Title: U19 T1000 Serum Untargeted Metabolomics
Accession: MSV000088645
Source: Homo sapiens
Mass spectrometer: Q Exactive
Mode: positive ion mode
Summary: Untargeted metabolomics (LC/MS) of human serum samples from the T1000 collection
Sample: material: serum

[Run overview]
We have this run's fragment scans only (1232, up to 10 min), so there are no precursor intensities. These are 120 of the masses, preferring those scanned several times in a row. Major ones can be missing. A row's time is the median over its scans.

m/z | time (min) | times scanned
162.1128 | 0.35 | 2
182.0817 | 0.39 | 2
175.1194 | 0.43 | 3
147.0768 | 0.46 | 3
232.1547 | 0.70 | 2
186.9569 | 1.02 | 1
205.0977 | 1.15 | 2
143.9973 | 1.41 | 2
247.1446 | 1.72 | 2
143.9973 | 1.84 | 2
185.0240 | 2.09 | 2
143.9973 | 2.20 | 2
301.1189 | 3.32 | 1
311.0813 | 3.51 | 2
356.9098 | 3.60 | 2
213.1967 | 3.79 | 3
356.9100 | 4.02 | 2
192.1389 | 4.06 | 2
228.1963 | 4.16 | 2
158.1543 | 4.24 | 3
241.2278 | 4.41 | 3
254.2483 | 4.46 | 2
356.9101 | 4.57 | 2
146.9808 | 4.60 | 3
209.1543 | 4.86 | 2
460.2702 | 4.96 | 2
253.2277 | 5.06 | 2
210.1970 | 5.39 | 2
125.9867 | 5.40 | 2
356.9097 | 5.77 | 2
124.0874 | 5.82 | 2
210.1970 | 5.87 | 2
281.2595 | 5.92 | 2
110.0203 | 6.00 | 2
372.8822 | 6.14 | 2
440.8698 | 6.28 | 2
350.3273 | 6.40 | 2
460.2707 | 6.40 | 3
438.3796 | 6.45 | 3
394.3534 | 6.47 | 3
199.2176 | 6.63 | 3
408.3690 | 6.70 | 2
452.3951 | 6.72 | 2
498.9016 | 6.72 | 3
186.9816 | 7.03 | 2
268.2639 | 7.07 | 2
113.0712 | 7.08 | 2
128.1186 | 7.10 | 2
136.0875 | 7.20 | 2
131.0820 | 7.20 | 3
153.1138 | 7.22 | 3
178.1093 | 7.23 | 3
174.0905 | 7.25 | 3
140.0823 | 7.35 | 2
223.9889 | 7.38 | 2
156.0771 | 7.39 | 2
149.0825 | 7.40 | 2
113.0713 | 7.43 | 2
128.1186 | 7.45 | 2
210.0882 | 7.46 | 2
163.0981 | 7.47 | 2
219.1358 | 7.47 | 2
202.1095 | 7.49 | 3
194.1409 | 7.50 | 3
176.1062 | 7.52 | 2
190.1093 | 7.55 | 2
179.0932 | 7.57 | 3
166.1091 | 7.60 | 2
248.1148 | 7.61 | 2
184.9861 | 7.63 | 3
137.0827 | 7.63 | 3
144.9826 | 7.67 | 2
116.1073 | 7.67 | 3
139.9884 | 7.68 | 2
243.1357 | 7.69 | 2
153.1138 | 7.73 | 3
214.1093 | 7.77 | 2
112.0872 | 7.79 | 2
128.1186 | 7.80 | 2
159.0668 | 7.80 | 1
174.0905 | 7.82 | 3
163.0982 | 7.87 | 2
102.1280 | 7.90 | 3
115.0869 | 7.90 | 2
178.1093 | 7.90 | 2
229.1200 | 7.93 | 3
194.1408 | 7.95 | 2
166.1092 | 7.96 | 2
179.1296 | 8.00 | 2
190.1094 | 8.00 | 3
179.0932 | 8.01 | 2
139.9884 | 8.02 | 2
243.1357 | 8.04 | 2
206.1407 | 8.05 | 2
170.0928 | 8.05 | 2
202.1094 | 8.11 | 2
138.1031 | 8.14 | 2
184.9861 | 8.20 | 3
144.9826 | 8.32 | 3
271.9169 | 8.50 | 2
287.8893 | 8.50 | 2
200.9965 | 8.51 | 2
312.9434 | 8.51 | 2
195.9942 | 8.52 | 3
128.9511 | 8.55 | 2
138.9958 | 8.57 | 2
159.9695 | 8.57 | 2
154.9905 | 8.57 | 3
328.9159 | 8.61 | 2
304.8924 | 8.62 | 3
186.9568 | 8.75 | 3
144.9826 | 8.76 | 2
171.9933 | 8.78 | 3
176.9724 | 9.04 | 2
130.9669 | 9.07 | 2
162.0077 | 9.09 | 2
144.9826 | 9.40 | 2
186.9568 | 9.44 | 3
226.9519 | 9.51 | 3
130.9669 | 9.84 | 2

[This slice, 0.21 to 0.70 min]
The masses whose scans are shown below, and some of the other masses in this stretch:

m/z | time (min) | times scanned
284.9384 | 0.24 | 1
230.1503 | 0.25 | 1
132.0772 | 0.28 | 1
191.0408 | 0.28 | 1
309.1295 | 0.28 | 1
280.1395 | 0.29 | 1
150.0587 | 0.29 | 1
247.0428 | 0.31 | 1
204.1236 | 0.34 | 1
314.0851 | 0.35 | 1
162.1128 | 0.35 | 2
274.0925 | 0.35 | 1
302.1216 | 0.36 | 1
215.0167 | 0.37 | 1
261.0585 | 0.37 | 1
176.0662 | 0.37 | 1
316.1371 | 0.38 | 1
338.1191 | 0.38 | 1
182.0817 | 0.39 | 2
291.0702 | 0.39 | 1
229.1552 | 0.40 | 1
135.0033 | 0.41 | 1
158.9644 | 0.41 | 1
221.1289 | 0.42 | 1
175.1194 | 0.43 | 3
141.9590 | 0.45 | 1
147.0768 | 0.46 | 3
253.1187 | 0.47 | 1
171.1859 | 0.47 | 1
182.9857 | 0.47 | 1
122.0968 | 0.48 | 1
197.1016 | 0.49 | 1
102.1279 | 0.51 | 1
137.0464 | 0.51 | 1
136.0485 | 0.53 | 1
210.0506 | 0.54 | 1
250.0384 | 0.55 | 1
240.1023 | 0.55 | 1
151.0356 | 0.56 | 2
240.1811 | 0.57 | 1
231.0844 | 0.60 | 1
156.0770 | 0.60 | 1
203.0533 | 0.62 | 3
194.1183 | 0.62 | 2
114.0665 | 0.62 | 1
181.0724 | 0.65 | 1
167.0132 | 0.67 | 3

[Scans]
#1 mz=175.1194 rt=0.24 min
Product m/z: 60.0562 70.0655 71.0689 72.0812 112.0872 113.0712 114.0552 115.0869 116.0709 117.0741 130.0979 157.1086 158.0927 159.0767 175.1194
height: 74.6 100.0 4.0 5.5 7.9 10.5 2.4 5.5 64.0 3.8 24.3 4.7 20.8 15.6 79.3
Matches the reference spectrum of Arginine. Formula C6H14N4O2, ion [M+H]+, structure N=C(N)NCCCC(N)C(=O)O.
Peak assignments:
- 70.0655 C4H8N+
- 72.0812 C4H10N+
- 112.0872 C5H10N3+
- 113.0712 C5H9N2O+
- 115.0869 C5H11N2O+
- 116.0709 C5H10NO2+ (piece *CCCC(N)C(=O)O)
- 130.0979 C5H12N3O+
- 157.1086 C6H13N4O+
- 158.0927 C6H12N3O2+
- 175.1194 C6H15N4O2+ precursor

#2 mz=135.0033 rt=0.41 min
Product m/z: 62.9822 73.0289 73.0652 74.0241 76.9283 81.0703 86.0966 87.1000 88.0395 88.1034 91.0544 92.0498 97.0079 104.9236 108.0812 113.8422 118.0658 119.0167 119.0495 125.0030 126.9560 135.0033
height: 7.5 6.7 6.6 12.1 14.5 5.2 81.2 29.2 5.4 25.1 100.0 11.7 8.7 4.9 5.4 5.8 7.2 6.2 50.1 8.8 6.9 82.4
Unassigned.

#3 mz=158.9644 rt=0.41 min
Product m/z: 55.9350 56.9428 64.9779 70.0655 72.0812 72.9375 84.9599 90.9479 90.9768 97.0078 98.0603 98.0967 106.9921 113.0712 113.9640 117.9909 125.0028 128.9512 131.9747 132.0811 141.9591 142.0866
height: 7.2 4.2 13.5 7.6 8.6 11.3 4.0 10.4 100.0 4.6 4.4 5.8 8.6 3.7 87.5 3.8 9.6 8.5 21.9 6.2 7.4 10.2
Likely salt cluster ion.

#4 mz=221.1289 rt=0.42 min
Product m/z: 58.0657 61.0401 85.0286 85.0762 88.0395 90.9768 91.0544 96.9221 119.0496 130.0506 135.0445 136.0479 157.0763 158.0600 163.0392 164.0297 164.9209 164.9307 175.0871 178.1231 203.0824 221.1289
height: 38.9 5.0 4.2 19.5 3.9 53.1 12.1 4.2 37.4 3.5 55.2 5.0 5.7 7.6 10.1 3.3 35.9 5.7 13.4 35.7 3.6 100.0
Likely formula C12H16N2O2 ([M+H]+, ion C12H17N2O2+).
Peak assignments:
- 58.0657 C3H8N+
- 85.0286 C4H5O2+
- 85.0762 C4H9N2+
- 88.0395 C3H6NO2+
- 91.0544 C7H7+
- 119.0496 C8H7O+
- 135.0445 C8H7O2+
- 157.0763 C10H9N2+
- 158.0600 C10H8NO+
- 175.0871 C10H11N2O+
- 178.1231 C11H16NO+
- 221.1289 C12H17N2O2+ precursor
Ranked candidates for C12H16N2O2 [M+H]+:
- Methylenedioxybenzylpiperazine, c1cc2c(cc1CN1CCNCC1)OCO2: 20%
- other: 80%

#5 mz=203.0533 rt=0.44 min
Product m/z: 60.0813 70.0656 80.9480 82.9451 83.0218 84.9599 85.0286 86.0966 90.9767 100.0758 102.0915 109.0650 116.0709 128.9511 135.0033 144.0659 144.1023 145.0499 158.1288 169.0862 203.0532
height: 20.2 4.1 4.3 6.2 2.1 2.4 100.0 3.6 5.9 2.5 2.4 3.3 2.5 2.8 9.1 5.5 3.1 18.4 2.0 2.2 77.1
Tentative composition C6H12NaO6+.
Peak assignments:
- 85.0286 C4H5O2+
- 145.0499 C6H9O4+
- 203.0532 C6H12NaO6+ precursor

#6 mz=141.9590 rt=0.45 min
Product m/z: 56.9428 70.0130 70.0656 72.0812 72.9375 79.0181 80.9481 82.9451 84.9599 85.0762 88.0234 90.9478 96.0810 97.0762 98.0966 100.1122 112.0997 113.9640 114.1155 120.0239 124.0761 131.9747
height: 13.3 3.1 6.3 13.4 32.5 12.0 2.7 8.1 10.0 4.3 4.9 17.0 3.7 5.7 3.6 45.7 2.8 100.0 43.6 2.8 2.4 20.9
Likely inorganic or metal-containing ion.

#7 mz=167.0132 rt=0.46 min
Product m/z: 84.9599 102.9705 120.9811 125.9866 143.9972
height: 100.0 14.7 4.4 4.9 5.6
Likely inorganic or metal-containing ion.

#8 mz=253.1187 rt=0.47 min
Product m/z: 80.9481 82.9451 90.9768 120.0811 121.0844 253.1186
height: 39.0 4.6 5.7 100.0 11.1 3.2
Likely H-Phe-Ser-OH, NC(Cc1ccccc1)C(=O)NC(CO)C(=O)O or a close isomer (C12H16N2O4, [M+H]+). Likely class: Carboxylic acids and derivatives.
Peak assignments:
- 120.0811 C8H10N+
- 253.1186 C12H17N2O4+ precursor

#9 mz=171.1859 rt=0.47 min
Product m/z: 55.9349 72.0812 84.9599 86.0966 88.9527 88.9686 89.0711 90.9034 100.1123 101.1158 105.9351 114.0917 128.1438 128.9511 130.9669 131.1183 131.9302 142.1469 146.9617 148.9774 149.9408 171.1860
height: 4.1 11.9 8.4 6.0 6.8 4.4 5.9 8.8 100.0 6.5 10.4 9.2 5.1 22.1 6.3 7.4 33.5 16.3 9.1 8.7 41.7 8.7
Likely formula C10H22N2 ([M+H]+, ion C10H23N2+).
Peak assignments:
- 72.0812 C4H10N+
- 86.0966 C5H12N+
- 100.1123 C6H14N+
- 128.1438 C8H18N+
- 171.1860 C10H23N2+ precursor

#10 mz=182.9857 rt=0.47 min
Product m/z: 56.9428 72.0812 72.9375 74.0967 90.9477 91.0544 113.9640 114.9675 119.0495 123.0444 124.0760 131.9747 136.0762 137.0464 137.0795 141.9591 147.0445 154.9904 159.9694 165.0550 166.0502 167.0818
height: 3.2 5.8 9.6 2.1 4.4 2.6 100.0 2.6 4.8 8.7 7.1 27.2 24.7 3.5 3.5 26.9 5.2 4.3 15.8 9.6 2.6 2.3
Likely iron adduct ion: FeC5H7N2O2+.

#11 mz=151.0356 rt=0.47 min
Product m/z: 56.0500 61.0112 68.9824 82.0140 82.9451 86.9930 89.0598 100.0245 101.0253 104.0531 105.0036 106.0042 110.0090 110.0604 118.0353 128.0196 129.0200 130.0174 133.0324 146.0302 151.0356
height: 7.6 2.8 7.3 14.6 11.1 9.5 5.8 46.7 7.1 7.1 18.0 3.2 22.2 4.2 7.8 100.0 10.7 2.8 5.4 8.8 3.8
Likely magnesium adduct ion: MgC5H7N2O2+.

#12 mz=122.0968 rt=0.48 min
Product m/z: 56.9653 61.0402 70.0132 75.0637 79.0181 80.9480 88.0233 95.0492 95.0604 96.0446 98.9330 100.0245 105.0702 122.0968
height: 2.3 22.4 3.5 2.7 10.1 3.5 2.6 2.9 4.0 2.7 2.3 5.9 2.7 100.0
Tentative composition C8H12N+. A better scan would help confirm this.

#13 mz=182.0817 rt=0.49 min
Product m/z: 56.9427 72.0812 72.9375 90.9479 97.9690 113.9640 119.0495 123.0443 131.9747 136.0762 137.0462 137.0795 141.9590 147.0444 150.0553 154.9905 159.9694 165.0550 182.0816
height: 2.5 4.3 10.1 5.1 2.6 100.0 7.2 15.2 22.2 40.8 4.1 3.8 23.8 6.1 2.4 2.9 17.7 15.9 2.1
Composition C9H12NO3+; not identified further. Some main peaks are unassigned, so the spectrum may be mixed.

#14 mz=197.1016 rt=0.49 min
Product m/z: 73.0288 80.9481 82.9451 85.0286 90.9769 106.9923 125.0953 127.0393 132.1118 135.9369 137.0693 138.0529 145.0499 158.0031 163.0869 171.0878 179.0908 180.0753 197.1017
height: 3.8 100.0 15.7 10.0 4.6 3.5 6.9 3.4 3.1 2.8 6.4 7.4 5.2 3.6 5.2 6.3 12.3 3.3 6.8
This mass peaks at the same time as that of scan 1, and together they fit one molecule, C6H14N4O2, as [M+H]+ there and [M+Na]+ here. The ion is then C6H14N4NaO2+.

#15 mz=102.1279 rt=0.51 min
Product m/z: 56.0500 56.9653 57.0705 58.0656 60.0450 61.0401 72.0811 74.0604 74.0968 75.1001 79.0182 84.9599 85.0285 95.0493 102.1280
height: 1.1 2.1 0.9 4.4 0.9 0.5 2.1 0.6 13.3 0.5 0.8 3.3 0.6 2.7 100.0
Likely Triethylamine, CCN(CC)CC (C6H15N, [M+H]+). A better scan would help confirm this.
Peak assignments:
- 57.0705 C4H9+
- 58.0656 C3H8N+
- 72.0811 C4H10N+
- 74.0968 C4H12N+
- 102.1280 C6H16N+ precursor
Ranked candidates for C6H15N [M+H]+:
- Triethylamine, CCN(CC)CC: 71%
- other: 29%

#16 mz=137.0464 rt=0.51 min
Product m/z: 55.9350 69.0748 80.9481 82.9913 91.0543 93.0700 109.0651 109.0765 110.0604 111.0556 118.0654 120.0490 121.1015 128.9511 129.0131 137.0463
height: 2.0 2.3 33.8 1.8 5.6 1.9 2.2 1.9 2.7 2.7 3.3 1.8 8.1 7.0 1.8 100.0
Composition C5H5N4O+; not identified further.

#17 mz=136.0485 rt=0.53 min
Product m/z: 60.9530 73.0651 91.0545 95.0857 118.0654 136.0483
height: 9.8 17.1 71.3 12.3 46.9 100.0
Fragments with one fitting formula: 73.0651 C4H9O+.

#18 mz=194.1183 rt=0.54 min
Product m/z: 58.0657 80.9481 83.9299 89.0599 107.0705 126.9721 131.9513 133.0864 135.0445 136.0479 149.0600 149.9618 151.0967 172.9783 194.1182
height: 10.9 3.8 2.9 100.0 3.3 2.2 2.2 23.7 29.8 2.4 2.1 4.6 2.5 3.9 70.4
Tentative composition C11H16NO2+.
Peak assignments:
- 58.0657 C3H8N+
- 135.0445 C8H7O2+
- 194.1182 C11H16NO2+ precursor
Ranked candidates for C11H16NO2 [M]+:
- (3-carboxyphenyl)methyl-trimethylazanium, C[N+](C)(C)Cc1cccc(C(=O)O)c1: 38%
- (4-carboxyphenyl)methyl-trimethylazanium, C[N+](C)(C)Cc1ccc(C(=O)O)cc1: 5%
- other: 57%

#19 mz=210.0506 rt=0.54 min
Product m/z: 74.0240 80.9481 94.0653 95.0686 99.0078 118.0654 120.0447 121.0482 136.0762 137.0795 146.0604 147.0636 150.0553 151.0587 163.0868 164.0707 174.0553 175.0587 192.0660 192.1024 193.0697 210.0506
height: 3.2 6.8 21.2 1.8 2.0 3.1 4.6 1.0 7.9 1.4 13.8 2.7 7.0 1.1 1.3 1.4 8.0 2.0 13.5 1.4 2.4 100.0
Fragments with one fitting formula: 99.0078 C4H3O3+, 74.0240 C2H4NO2+.

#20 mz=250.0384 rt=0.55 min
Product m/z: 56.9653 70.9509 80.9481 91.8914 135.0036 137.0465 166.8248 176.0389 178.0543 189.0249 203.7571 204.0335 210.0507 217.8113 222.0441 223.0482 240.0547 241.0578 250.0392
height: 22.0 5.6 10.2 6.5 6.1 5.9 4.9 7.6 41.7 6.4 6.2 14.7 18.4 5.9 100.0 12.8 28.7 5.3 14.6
Likely calcium adduct ion: CaC10H12NO4+.

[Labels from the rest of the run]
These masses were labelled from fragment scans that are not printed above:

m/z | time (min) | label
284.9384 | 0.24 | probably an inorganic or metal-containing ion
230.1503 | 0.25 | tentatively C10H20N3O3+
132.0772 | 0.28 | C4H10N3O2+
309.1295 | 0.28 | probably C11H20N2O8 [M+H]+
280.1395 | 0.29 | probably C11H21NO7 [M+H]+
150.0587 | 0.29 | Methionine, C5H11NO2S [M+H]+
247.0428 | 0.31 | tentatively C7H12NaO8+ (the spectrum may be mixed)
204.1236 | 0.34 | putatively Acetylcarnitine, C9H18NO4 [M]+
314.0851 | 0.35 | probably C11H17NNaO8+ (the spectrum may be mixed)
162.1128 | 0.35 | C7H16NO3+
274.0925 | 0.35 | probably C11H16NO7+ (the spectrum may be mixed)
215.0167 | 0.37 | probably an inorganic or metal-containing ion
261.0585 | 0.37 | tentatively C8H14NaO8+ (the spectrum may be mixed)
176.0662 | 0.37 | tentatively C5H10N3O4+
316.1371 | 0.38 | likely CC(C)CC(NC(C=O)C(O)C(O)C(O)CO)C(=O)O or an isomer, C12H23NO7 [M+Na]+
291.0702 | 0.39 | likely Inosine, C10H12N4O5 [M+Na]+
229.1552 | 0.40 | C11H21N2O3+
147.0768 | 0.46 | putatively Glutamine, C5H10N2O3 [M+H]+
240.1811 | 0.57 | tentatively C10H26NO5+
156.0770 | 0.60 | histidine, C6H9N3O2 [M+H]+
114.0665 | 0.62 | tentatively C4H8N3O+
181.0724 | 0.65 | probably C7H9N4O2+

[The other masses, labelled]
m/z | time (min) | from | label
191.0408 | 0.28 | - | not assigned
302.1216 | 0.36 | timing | probably [M+Na]+ of the molecule that gives 280.1395 (C11H21NO7)
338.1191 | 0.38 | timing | probably [M+2Na-H]+ of the molecule that gives 316.1371 (likely CC(C)CC(NC(C=O)C(O)C(O)C(O)CO)C(=O)O or an isomer)
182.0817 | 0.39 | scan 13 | probably C9H12NO3+ (the spectrum may be mixed)
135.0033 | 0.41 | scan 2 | not assigned
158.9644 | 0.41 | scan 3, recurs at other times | probably a salt cluster ion (perhaps background, or a peak's tail)
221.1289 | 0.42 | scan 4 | probably C12H16N2O2 [M+H]+
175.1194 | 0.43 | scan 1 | putatively Arginine, C6H14N4O2 [M+H]+
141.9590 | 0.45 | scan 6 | probably an inorganic or metal-containing ion
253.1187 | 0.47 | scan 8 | likely H-Phe-Ser-OH or an isomer, C12H16N2O4 [M+H]+
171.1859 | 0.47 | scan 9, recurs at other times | probably C10H22N2 [M+H]+ (perhaps background, or a peak's tail)
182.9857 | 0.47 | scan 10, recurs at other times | probably an iron adduct ion (perhaps background, or a peak's tail)
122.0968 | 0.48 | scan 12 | tentatively C8H12N+
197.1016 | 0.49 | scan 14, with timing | probably [M+Na]+ of the molecule that gives 175.1194 (putatively Arginine)
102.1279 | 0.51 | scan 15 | likely Triethylamine, C6H15N [M+H]+, usually a lab contaminant
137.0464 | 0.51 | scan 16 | probably C5H5N4O+
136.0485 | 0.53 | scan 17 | not assigned
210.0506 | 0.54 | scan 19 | not assigned
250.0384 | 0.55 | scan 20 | probably a calcium adduct ion
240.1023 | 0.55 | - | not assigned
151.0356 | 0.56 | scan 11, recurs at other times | probably a magnesium adduct ion (perhaps background, or a peak's tail)
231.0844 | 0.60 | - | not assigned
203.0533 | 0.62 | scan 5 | tentatively C6H12NaO6+
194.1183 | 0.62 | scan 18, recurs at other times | tentatively C11H16NO2+ (perhaps background, or a peak's tail)
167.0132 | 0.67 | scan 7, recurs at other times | probably an inorganic or metal-containing ion (perhaps background, or a peak's tail)

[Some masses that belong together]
- At 0.29 min, 2 masses probably come from one molecule, C11H21NO7: 280.1395 [M+H]+ and 302.1216 [M+Na]+.
- At 0.38 min, 2 masses probably come from one molecule, likely CC(C)CC(NC(C=O)C(O)C(O)C(O)CO)C(=O)O or an isomer (C12H23NO7): 316.1371 [M+Na]+ and 338.1191 [M+2Na-H]+.
- At 0.43 min, 2 masses probably come from one molecule, putatively Arginine (C6H14N4O2): 175.1194 [M+H]+ and 197.1016 [M+Na]+.